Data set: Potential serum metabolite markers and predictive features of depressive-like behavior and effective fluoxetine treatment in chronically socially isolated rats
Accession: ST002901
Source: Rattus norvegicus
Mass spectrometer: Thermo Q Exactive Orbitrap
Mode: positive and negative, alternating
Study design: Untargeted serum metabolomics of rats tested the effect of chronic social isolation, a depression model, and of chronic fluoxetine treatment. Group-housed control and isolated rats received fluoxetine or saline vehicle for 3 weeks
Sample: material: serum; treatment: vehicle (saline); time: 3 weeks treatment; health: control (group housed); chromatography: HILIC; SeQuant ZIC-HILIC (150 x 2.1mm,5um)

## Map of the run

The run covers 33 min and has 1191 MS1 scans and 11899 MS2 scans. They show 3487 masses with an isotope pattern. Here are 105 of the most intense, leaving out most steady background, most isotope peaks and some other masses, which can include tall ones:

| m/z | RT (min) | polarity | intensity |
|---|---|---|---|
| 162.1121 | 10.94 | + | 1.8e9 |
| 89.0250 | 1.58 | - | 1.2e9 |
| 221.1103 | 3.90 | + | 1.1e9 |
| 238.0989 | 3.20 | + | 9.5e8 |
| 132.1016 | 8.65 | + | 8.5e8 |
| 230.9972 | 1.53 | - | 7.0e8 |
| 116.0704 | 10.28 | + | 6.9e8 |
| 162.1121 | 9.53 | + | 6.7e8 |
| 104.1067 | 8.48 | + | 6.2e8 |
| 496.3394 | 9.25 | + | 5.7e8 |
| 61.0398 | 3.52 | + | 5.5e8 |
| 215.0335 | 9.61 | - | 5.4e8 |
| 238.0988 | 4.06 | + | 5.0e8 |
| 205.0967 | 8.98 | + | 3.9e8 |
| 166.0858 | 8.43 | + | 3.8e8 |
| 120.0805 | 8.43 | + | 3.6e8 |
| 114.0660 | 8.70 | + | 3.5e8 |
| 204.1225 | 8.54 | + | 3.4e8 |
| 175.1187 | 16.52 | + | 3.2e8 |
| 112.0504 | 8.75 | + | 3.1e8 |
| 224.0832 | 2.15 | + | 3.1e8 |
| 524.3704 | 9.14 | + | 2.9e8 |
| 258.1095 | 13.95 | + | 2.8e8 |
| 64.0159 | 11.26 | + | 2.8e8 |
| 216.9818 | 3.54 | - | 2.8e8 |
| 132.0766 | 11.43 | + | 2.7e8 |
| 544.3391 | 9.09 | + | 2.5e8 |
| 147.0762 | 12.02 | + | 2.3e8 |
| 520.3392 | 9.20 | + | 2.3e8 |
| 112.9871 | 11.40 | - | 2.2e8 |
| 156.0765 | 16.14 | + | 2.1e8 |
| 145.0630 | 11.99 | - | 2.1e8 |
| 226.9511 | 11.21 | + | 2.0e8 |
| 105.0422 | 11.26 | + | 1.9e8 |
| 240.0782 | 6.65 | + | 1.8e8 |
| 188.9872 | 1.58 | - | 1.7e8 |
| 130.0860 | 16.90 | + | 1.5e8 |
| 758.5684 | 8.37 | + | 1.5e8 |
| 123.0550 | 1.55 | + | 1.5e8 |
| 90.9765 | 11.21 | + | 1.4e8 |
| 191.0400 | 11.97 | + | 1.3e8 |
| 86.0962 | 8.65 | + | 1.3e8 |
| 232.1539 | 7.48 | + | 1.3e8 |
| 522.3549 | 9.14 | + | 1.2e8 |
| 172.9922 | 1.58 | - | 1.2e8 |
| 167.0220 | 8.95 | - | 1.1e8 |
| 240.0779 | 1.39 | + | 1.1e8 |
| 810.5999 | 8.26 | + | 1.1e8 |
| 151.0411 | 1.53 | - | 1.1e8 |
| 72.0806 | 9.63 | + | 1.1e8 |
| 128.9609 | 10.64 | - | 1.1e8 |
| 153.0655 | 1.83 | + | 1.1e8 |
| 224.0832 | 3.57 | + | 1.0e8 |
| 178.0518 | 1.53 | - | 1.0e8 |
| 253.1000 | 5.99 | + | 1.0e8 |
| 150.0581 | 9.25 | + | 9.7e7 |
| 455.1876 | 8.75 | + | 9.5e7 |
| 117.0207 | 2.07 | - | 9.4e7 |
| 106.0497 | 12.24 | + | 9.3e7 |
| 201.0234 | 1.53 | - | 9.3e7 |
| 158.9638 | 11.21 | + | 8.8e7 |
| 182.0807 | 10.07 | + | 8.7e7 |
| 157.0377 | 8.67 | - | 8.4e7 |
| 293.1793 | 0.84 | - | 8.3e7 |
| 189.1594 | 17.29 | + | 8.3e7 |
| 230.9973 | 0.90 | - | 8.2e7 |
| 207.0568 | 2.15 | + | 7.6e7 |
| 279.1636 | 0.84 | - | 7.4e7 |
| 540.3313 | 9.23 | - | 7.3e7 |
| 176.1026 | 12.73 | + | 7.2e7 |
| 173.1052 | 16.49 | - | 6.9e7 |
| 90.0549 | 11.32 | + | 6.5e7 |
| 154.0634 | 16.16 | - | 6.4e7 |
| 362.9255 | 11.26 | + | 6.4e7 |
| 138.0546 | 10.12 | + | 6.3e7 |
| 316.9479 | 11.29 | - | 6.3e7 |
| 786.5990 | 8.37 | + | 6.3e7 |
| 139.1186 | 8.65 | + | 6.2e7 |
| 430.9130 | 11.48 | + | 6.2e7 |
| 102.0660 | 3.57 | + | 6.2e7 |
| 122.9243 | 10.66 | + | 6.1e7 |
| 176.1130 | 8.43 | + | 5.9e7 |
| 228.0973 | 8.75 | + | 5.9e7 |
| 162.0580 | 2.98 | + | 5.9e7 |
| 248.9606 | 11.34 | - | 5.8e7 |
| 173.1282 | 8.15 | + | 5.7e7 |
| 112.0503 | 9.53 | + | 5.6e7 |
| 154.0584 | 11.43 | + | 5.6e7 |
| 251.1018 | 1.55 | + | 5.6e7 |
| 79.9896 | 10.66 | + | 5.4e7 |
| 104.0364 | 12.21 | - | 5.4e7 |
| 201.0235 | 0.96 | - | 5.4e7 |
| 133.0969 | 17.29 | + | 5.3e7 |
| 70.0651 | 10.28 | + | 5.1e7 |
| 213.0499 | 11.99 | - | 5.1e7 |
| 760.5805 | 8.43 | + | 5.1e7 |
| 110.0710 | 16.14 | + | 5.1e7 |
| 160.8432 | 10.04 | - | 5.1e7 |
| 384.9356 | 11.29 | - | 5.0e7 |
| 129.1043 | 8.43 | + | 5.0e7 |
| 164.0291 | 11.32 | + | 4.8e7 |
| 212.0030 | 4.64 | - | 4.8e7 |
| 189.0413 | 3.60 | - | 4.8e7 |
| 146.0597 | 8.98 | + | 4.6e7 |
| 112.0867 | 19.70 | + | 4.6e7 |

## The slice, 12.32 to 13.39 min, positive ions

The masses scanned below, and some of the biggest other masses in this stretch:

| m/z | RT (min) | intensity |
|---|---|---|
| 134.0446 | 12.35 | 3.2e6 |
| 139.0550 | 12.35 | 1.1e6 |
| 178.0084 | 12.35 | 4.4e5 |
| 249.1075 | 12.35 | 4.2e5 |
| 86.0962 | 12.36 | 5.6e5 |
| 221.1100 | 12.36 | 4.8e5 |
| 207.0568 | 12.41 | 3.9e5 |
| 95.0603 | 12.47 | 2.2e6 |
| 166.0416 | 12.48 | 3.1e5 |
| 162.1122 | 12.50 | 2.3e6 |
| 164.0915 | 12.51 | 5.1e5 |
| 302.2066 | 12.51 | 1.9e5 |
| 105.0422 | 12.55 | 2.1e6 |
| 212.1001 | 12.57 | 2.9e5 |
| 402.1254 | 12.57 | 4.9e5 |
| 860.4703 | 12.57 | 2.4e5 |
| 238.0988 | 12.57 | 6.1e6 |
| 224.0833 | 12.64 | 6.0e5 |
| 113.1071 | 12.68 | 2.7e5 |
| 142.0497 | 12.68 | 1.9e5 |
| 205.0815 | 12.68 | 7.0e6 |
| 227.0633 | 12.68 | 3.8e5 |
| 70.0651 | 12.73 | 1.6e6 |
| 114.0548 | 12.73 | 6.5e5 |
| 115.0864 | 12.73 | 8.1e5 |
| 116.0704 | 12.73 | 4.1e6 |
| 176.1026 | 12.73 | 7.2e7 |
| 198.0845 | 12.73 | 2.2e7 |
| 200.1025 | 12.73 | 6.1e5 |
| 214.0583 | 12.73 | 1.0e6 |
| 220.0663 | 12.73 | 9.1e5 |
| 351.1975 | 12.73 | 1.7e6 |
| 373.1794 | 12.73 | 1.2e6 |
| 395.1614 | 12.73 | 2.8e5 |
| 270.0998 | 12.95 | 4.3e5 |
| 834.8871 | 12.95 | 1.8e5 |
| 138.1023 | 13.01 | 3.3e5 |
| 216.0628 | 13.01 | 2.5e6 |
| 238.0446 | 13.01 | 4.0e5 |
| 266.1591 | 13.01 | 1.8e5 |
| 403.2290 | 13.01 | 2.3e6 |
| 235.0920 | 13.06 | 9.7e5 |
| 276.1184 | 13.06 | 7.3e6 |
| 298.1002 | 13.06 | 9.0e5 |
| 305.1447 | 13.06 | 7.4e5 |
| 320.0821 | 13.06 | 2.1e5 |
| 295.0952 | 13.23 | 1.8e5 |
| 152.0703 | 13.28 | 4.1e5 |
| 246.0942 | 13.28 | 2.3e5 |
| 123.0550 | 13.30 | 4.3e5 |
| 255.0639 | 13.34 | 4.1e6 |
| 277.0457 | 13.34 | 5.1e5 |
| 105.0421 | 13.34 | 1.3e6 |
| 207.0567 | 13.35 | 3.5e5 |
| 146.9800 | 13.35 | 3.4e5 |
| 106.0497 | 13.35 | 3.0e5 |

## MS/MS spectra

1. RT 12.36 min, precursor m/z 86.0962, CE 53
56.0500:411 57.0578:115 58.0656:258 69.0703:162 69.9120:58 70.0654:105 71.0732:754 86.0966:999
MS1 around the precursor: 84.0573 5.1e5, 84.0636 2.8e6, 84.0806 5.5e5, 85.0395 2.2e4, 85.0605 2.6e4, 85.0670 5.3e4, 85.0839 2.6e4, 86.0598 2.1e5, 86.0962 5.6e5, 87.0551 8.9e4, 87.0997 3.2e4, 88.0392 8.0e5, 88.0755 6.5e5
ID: The ion is C5H12N+. Estimated probability 1.00.
Assigned peaks:
- 56.0500: C3H6N+ (loss of C2H6)
- 58.0656: C3H8N+ (loss of C2H4)
- 69.0703: C5H9+ (loss of NH3)
- 70.0654: C4H8N+ (loss of CH4)
- 86.0966: C5H12N+ precursor

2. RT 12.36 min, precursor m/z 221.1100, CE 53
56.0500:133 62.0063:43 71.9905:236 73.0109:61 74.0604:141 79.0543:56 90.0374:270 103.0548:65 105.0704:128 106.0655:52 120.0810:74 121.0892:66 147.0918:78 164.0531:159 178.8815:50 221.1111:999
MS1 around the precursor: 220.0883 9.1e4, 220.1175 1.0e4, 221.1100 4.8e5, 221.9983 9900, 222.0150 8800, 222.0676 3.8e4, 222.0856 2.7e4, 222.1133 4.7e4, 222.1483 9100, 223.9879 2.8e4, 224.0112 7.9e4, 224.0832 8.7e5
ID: Level 3: C12H16N2S | [M+H]+ | Xylazine or isomer | Cc1cccc(C)c1NC1=NCCCS1.
Assigned peaks:
- 62.0063: CH4NS+
- 71.9905: C2H2NS+
- 73.0109: C3H5S+
- 90.0374: C3H8NS+
- 103.0548: C8H7+
- 105.0704: C8H9+
- 106.0655: C7H8N+
- 120.0810: C8H10N+
- 121.0892: C8H11N+•
- 147.0918: C9H11N2+ (loss of C3H6S)
- 164.0531: C9H10NS+ (loss of C3H7N)
- 221.1111: C12H17N2S+ precursor

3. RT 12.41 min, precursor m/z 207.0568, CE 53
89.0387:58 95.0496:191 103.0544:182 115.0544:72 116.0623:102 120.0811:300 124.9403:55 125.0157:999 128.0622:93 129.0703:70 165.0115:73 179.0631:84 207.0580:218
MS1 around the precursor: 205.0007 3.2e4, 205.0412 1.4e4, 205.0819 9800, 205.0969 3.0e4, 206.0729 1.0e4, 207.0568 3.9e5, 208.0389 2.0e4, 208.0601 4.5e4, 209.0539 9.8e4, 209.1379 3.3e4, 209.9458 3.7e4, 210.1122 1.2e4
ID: Precursor ion composition C12H12ClO+; no structure assigned.
Assigned peaks:
- 89.0387: C7H5+
- 95.0496: C6H7O+
- 103.0544: C8H7+
- 115.0544: C9H7+ (loss of C3H5ClO)
- 116.0623: C9H8+•
- 125.0157: C7H6Cl+ (loss of C5H6O)
- 129.0703: C10H9+ (loss of C2H3ClO)
- 165.0115: C9H6ClO+ (loss of C3H6)
- 179.0631: C11H12Cl+ (loss of CO)
- 207.0580: C12H12ClO+ precursor

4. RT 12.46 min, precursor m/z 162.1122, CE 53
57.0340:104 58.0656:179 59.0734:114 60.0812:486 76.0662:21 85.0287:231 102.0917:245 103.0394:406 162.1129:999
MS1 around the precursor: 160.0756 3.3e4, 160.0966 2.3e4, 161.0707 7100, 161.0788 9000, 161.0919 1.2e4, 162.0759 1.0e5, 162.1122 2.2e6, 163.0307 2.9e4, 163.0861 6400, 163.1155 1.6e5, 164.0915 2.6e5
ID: The ion is C7H16NO3+. Estimated probability 1.00.
Assigned peaks:
- 57.0340: C3H5O+
- 58.0656: C3H8N+
- 60.0812: C3H10N+
- 85.0287: C4H5O2+
- 102.0917: C5H12NO+ (loss of C2H4O2)
- 103.0394: C4H7O3+ (loss of C3H9N)
- 162.1129: C7H16NO3+ precursor

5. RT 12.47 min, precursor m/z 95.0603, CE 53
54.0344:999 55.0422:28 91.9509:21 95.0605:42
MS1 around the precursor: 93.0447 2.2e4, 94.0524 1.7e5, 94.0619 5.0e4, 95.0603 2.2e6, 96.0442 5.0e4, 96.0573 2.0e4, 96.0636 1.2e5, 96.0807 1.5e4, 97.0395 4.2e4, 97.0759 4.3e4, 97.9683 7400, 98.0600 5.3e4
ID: The ion is C5H7N2+. Estimated probability 1.00.
Assigned peaks:
- 54.0344: C3H4N+ (loss of C2H3N)
- 95.0605: C5H7N2+ precursor

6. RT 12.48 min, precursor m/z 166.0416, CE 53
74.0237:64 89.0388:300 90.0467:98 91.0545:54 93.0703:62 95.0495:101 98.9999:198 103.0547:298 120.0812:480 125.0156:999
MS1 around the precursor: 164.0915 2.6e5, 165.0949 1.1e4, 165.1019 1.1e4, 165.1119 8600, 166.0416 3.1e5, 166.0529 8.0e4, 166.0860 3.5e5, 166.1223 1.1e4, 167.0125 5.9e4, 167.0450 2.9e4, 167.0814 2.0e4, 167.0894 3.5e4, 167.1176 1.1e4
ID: The ion is C9H9ClN+. Estimated probability 0.99.
Assigned peaks:
- 89.0388: C7H5+ (loss of C2H4ClN)
- 91.0545: C7H7+ (loss of C2H2ClN)
- 93.0703: C7H9+ (loss of C2ClN)
- 98.9999: C5H4Cl+ (loss of C4H5N)
- 103.0547: C8H7+ (loss of CH2ClN)
- 125.0156: C7H6Cl+ (loss of C2H3N)

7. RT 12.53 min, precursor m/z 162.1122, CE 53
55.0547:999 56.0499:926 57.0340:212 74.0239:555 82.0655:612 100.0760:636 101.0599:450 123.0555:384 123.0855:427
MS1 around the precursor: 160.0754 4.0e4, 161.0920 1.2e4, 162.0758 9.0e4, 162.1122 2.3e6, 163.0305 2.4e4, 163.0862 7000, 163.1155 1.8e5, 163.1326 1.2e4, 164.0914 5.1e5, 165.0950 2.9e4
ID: The ion is C7H16NO3+. Estimated probability 1.00.
Assigned peaks:
- 55.0547: C4H7+
- 56.0499: C3H6N+
- 57.0340: C3H5O+
- 74.0239: C2H4NO2+ (loss of C5H12O)
- 82.0655: C5H8N+
- 100.0760: C5H10NO+ (loss of C2H6O2)
- 101.0599: C5H9O2+ (loss of C2H7NO)

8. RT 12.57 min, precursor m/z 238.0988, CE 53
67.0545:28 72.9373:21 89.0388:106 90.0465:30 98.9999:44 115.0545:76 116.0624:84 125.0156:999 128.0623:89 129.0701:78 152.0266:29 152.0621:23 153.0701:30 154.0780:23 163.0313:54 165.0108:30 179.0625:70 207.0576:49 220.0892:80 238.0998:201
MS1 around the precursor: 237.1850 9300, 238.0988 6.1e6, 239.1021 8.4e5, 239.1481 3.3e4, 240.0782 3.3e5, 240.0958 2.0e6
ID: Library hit: Ketamine; C13H16ClNO; [M+H]+; CNC1(c2ccccc2Cl)CCCCC1=O.
Assigned peaks:
- 67.0545: C5H7+
- 89.0388: C7H5+
- 98.9999: C5H4Cl+
- 115.0545: C9H7+
- 125.0156: C7H6Cl+ chlorobenzyl
- 129.0701: C10H9+
- 152.0266: C8H7ClN+ (loss of C5H10O)
- 163.0313: C10H8Cl+ (loss of C3H9NO)
- 165.0108: C9H6ClO+ (loss of C4H11N)
- 238.0998: C13H17ClNO+ precursor

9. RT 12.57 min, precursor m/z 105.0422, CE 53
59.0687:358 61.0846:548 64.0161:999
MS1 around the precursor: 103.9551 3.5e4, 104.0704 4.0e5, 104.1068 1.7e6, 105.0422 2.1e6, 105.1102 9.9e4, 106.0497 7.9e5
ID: The ion is C4H6N2Na+. Another ion of the same compound would help confirm this. Estimated probability 0.98.
Assigned peaks:
- 64.0161: C2H3NNa+ (loss of C2H3N)

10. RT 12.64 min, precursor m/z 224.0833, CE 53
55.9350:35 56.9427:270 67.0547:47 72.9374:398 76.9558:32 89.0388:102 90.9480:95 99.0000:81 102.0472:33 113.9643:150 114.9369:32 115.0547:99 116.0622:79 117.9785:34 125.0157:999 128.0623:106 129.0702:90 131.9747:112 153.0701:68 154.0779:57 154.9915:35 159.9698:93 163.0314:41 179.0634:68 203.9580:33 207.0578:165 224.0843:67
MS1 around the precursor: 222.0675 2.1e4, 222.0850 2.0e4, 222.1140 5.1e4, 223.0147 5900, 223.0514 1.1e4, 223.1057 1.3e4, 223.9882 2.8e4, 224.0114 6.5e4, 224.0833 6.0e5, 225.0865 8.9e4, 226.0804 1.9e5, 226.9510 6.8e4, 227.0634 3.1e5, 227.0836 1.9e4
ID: The ion is C12H15ClNO+. Estimated probability 1.00.
Assigned peaks:
- 67.0547: C5H7+
- 89.0388: C7H5+
- 99.0000: C5H4Cl+
- 115.0547: C9H7+
- 125.0157: C7H6Cl+ (loss of C5H9NO)
- 128.0623: C10H8+•
- 129.0702: C10H9+ (loss of C2H6ClNO)
- 163.0314: C10H8Cl+ (loss of C2H7NO)
- 179.0634: C11H12Cl+ (loss of CH3NO)
- 207.0578: C12H12ClO+ (loss of NH3)
- 224.0843: C12H15ClNO+ precursor

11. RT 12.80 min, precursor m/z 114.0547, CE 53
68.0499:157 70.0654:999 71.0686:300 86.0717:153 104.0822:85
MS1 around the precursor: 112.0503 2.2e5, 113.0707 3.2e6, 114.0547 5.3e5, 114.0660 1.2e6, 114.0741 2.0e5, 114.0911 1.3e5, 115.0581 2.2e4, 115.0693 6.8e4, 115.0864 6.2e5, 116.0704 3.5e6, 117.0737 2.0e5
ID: C5H8NO2+; most likely C5H7NO2 as [M+H]+. No structure assigned. Estimated probability 0.95.
Assigned peaks:
- 68.0499: C4H6N+ (loss of CH2O2)
- 70.0654: C4H8N+ (loss of CO2)
Ranked candidates for C5H7NO2 [M+H]+:
- 3,4-Dihydro-2H-pyrrole-5-carboxylic acid, O=C(O)C1=NCCC1, p=0.24
- 6-oxa-1-azabicyclo[3.2.0]heptan-7-one, O=C1OC2CCCN12, p=0.05
- not listed, p=0.71

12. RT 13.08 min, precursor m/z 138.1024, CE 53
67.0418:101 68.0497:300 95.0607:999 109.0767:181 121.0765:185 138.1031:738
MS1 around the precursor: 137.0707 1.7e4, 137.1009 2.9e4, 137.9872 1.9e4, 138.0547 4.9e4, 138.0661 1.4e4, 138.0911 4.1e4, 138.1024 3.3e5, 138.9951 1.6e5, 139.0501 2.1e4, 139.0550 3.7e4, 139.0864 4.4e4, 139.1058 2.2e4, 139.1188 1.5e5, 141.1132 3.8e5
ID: C7H12N3+; most likely C7H11N3 as [M+H]+. No structure assigned. Estimated probability 0.93.
Assigned peaks:
- 68.0497: C4H6N+ (loss of C3H6N2)
- 95.0607: C5H7N2+ (loss of C2H5N)
- 109.0767: C6H9N2+ (loss of CH3N)
- 121.0765: C7H9N2+ (loss of NH3)
- 138.1031: C7H12N3+ precursor
Ranked candidates for C7H11N3 [M+H]+:
- 5-methyl-3,4,6,7-tetrahydroimidazo[4,5-c]pyridine, CN1CCc2nc[nH]c2C1, p=0.11
- 6-methyl-4,5,6,7-tetrahydro-3H-imidazo[4,5-c]pyridine, CC1Cc2nc[nH]c2CN1, p=0.05
- not listed, p=0.84

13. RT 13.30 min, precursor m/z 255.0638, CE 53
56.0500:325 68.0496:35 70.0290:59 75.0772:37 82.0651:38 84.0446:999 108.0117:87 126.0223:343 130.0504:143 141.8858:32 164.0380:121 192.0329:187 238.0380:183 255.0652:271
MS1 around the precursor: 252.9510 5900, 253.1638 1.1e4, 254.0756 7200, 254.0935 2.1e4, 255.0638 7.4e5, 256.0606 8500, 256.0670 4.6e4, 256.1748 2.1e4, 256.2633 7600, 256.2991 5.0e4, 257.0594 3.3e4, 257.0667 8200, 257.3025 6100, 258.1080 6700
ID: Likely Glutaurine, NC(CCC(=O)NCCS(=O)(=O)O)C(=O)O (C7H14N2O6S, [M+H]+). Estimated probability 0.77. Class: Carboxylic acids and derivatives.
Assigned peaks:
- 56.0500: C3H6N+
- 70.0290: C3H4NO+
- 84.0446: C4H6NO+
- 108.0117: C2H6NO2S+
- 126.0223: C2H8NO3S+
- 130.0504: C5H8NO3+ (*C(=O)CCC(N)C(=O)O)
- 164.0380: C5H10NO3S+ (loss of C2H5NO3)
- 192.0329: C6H10NO4S+ (loss of CH5NO2)
- 238.0380: C7H12NO6S+ (loss of NH3)
- 255.0652: C7H15N2O6S+ precursor
Ranked candidates for C7H14N2O6S [M+H]+:
- Glutaurine, NC(CCC(=O)NCCS(=O)(=O)O)C(=O)O, p=0.77
- 5-amino-5-oxo-2-(2-sulfoethylamino)pentanoic acid, NC(=O)CCC(NCCS(=O)(=O)O)C(=O)O, p=0.05
- not listed, p=0.18

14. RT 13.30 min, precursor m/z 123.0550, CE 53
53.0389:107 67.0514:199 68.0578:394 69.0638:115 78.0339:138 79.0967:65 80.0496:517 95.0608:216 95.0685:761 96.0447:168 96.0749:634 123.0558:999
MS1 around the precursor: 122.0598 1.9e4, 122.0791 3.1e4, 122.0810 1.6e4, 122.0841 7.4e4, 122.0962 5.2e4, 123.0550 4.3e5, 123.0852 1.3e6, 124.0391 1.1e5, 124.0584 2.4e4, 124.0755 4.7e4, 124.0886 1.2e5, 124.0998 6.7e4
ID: The ion is C6H7N2O+. The spectrum may be mixed.

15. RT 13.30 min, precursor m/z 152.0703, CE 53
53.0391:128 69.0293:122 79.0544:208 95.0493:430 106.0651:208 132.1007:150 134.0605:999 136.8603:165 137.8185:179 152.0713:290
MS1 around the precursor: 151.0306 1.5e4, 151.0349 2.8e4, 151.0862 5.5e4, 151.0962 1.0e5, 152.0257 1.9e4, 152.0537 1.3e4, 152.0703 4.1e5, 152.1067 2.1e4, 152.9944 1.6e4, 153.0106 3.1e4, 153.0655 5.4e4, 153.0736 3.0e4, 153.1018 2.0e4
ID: The ion is C8H10NO2+. Estimated probability 1.00.
Assigned peaks:
- 53.0391: C4H5+ (loss of C4H5NO2)
- 79.0544: C6H7+ (loss of C2H3NO2)
- 95.0493: C6H7O+ (loss of C2H3NO)
- 106.0651: C7H8N+ (loss of CH2O2)
- 134.0605: C8H8NO+ (loss of H2O)
- 152.0713: C8H10NO2+ precursor

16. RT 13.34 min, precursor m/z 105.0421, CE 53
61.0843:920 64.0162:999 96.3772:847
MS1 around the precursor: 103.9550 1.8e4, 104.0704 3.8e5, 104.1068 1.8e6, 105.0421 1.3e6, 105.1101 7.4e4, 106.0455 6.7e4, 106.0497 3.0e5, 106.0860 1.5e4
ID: Best ion formula, uncertain: C4H6N2Na+. Another ion of the same compound would help confirm this.

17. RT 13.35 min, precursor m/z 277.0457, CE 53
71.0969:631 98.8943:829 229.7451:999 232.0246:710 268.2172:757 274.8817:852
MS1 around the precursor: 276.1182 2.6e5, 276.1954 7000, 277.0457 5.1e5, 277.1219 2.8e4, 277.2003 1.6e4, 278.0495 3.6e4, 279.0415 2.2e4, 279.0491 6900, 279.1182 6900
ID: Elutes with scan 13, and the two masses fit one molecule, C7H14N2O6S, as [M+H]+ there and [M+Na]+ here. The ion is then C7H14N2NaO6S+.

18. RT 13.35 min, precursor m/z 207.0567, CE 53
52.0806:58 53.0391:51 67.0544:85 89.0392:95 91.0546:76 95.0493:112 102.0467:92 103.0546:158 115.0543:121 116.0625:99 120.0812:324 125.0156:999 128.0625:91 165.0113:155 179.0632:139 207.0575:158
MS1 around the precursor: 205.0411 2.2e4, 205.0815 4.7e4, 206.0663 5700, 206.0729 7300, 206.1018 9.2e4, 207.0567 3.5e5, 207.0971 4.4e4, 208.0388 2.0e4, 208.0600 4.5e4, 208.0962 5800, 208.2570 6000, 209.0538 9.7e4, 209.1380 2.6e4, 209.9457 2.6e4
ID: Losses from the precursor: CO to 179.0632, C3H6 to 165.0113.

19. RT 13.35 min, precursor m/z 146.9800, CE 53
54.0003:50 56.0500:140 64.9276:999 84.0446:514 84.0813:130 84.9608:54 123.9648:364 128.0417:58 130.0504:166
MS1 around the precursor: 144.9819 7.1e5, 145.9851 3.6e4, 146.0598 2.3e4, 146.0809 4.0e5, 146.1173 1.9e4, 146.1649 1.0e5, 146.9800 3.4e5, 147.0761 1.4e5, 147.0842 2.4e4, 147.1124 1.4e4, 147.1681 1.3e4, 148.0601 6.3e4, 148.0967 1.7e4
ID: Likely inorganic or metal-containing ion. A better scan would help confirm this. Estimated probability 0.78.

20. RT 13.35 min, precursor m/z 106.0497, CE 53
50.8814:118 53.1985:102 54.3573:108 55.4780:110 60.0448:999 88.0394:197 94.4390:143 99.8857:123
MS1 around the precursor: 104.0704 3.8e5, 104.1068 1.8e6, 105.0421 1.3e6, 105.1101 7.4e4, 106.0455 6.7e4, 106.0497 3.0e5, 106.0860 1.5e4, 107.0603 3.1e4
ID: C3H8NO3+; most likely C3H7NO3 as [M+H]+. No structure assigned. Estimated probability 0.77.
Assigned peaks:
- 60.0448: C2H6NO+ (loss of CH2O2)
- 88.0394: C3H6NO2+ (loss of H2O)
Ranked candidates for C3H7NO3 [M+H]+:
- SERINE, NC(CO)C(=O)O, p=0.39
- 1-amino-1,3-dihydroxypropan-2-one, NC(O)C(=O)CO, p=0.07
- 2,2-dihydroxypropanamide, CC(O)(O)C(N)=O, p=0.06
- not listed, p=0.48

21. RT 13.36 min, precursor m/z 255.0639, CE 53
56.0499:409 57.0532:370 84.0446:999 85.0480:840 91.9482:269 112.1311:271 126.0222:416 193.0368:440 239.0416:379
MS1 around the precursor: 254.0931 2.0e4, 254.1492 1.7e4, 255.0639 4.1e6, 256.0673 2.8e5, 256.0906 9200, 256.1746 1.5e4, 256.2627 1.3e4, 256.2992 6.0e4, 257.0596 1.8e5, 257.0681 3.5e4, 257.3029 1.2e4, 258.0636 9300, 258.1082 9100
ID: Likely Glutaurine, NC(CCC(=O)NCCS(=O)(=O)O)C(=O)O (C7H14N2O6S, [M+H]+).

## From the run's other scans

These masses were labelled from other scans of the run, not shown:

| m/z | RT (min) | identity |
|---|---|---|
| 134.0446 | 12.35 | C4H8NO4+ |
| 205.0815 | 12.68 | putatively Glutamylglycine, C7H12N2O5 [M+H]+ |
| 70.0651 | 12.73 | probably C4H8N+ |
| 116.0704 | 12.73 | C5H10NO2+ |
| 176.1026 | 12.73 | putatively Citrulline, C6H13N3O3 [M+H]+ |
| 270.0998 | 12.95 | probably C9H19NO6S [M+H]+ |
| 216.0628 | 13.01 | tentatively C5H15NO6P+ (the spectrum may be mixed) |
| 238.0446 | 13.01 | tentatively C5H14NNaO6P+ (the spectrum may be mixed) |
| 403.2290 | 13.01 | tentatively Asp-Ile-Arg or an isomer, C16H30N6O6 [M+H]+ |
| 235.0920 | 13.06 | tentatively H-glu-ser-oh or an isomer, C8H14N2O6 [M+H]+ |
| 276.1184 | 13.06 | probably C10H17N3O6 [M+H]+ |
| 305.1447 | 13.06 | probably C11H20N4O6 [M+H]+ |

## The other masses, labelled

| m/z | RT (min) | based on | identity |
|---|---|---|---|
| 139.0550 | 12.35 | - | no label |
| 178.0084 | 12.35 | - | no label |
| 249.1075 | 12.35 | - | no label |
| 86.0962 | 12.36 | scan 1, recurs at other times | C5H12N+ (perhaps background, or a peak's tail) |
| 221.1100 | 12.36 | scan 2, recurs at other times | tentatively Xylazine or an isomer, C12H16N2S [M+H]+ (perhaps background, or a peak's tail) |
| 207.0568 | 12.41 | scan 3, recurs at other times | C12H12ClO+ (perhaps background, or a peak's tail) |
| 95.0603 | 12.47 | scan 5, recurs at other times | C5H7N2+ (perhaps background, or a peak's tail) |
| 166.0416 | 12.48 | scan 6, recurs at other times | C9H9ClN+ (perhaps background, or a peak's tail) |
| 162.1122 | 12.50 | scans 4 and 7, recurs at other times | C7H16NO3+ (perhaps background, or a peak's tail) |
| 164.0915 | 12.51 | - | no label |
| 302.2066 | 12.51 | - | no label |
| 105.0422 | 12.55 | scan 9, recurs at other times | probably C4H6N2Na+ (perhaps background, or a peak's tail) |
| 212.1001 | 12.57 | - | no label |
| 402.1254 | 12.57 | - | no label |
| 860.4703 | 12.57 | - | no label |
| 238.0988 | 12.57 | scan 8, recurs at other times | putatively Ketamine, C13H16ClNO [M+H]+ (perhaps background, or a peak's tail) |
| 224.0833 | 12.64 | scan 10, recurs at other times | C12H15ClNO+ (perhaps background, or a peak's tail) |
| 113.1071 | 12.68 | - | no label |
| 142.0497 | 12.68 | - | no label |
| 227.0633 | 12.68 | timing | probably [M+Na]+ of the molecule that gives 205.0815 (putatively Glutamylglycine) |
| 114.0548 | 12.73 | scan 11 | probably C5H7NO2 [M+H]+ |
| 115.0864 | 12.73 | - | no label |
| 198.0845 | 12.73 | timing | probably [M+Na]+ of the molecule that gives 176.1026 (putatively Citrulline) |
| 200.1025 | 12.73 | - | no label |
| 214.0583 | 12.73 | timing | probably [M+K]+ of the molecule that gives 176.1026 (putatively Citrulline) |
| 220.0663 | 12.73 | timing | probably [M+2Na-H]+ of the molecule that gives 176.1026 (putatively Citrulline) |
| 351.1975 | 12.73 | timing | probably [2M+H]+ of the molecule that gives 176.1026 (putatively Citrulline) |
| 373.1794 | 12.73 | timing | probably [2M+Na]+ of the molecule that gives 176.1026 (putatively Citrulline) |
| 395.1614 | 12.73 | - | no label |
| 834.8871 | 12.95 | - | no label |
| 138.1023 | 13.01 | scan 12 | probably C7H11N3 [M+H]+ |
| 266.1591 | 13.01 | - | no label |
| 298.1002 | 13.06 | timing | probably [M+Na]+ of the molecule that gives 276.1184 (C10H17N3O6) |
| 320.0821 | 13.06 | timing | probably [M+2Na-H]+ of the molecule that gives 276.1184 (C10H17N3O6) |
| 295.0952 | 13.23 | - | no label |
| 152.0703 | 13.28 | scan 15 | C8H10NO2+ |
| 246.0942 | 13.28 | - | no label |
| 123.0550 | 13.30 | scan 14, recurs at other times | probably C6H7N2O+ (the spectrum may be mixed) (perhaps background, or a peak's tail) |
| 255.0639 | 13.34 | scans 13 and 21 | likely Glutaurine, C7H14N2O6S [M+H]+ |
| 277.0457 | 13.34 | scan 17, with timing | probably [M+Na]+ of the molecule that gives 255.0639 (likely Glutaurine) |
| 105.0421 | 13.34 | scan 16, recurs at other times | tentatively C4H6N2Na+ (perhaps background, or a peak's tail) |
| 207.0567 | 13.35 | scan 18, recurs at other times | no label (perhaps background, or a peak's tail) |
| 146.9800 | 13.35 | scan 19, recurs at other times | probably an inorganic or metal-containing ion (perhaps background, or a peak's tail) |
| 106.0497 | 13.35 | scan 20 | probably C3H7NO3 [M+H]+ |

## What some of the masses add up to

- At 12.68 min, 2 masses probably come from one molecule, putatively Glutamylglycine (C7H12N2O5): 205.0815 [M+H]+ and 227.0633 [M+Na]+.
- At 12.73 min, 6 masses probably come from one molecule, putatively Citrulline (C6H13N3O3): 176.1026 [M+H]+, 198.0845 [M+Na]+, 214.0583 [M+K]+, 220.0663 [M+2Na-H]+, 351.1975 [2M+H]+ and 373.1794 [2M+Na]+.
- At 13.06 min, 3 masses probably come from one molecule, C10H17N3O6: 276.1184 [M+H]+, 298.1002 [M+Na]+ and 320.0821 [M+2Na-H]+.
- At 13.34 min, 2 masses probably come from one molecule, likely Glutaurine (C7H14N2O6S): 255.0639 [M+H]+ and 277.0457 [M+Na]+.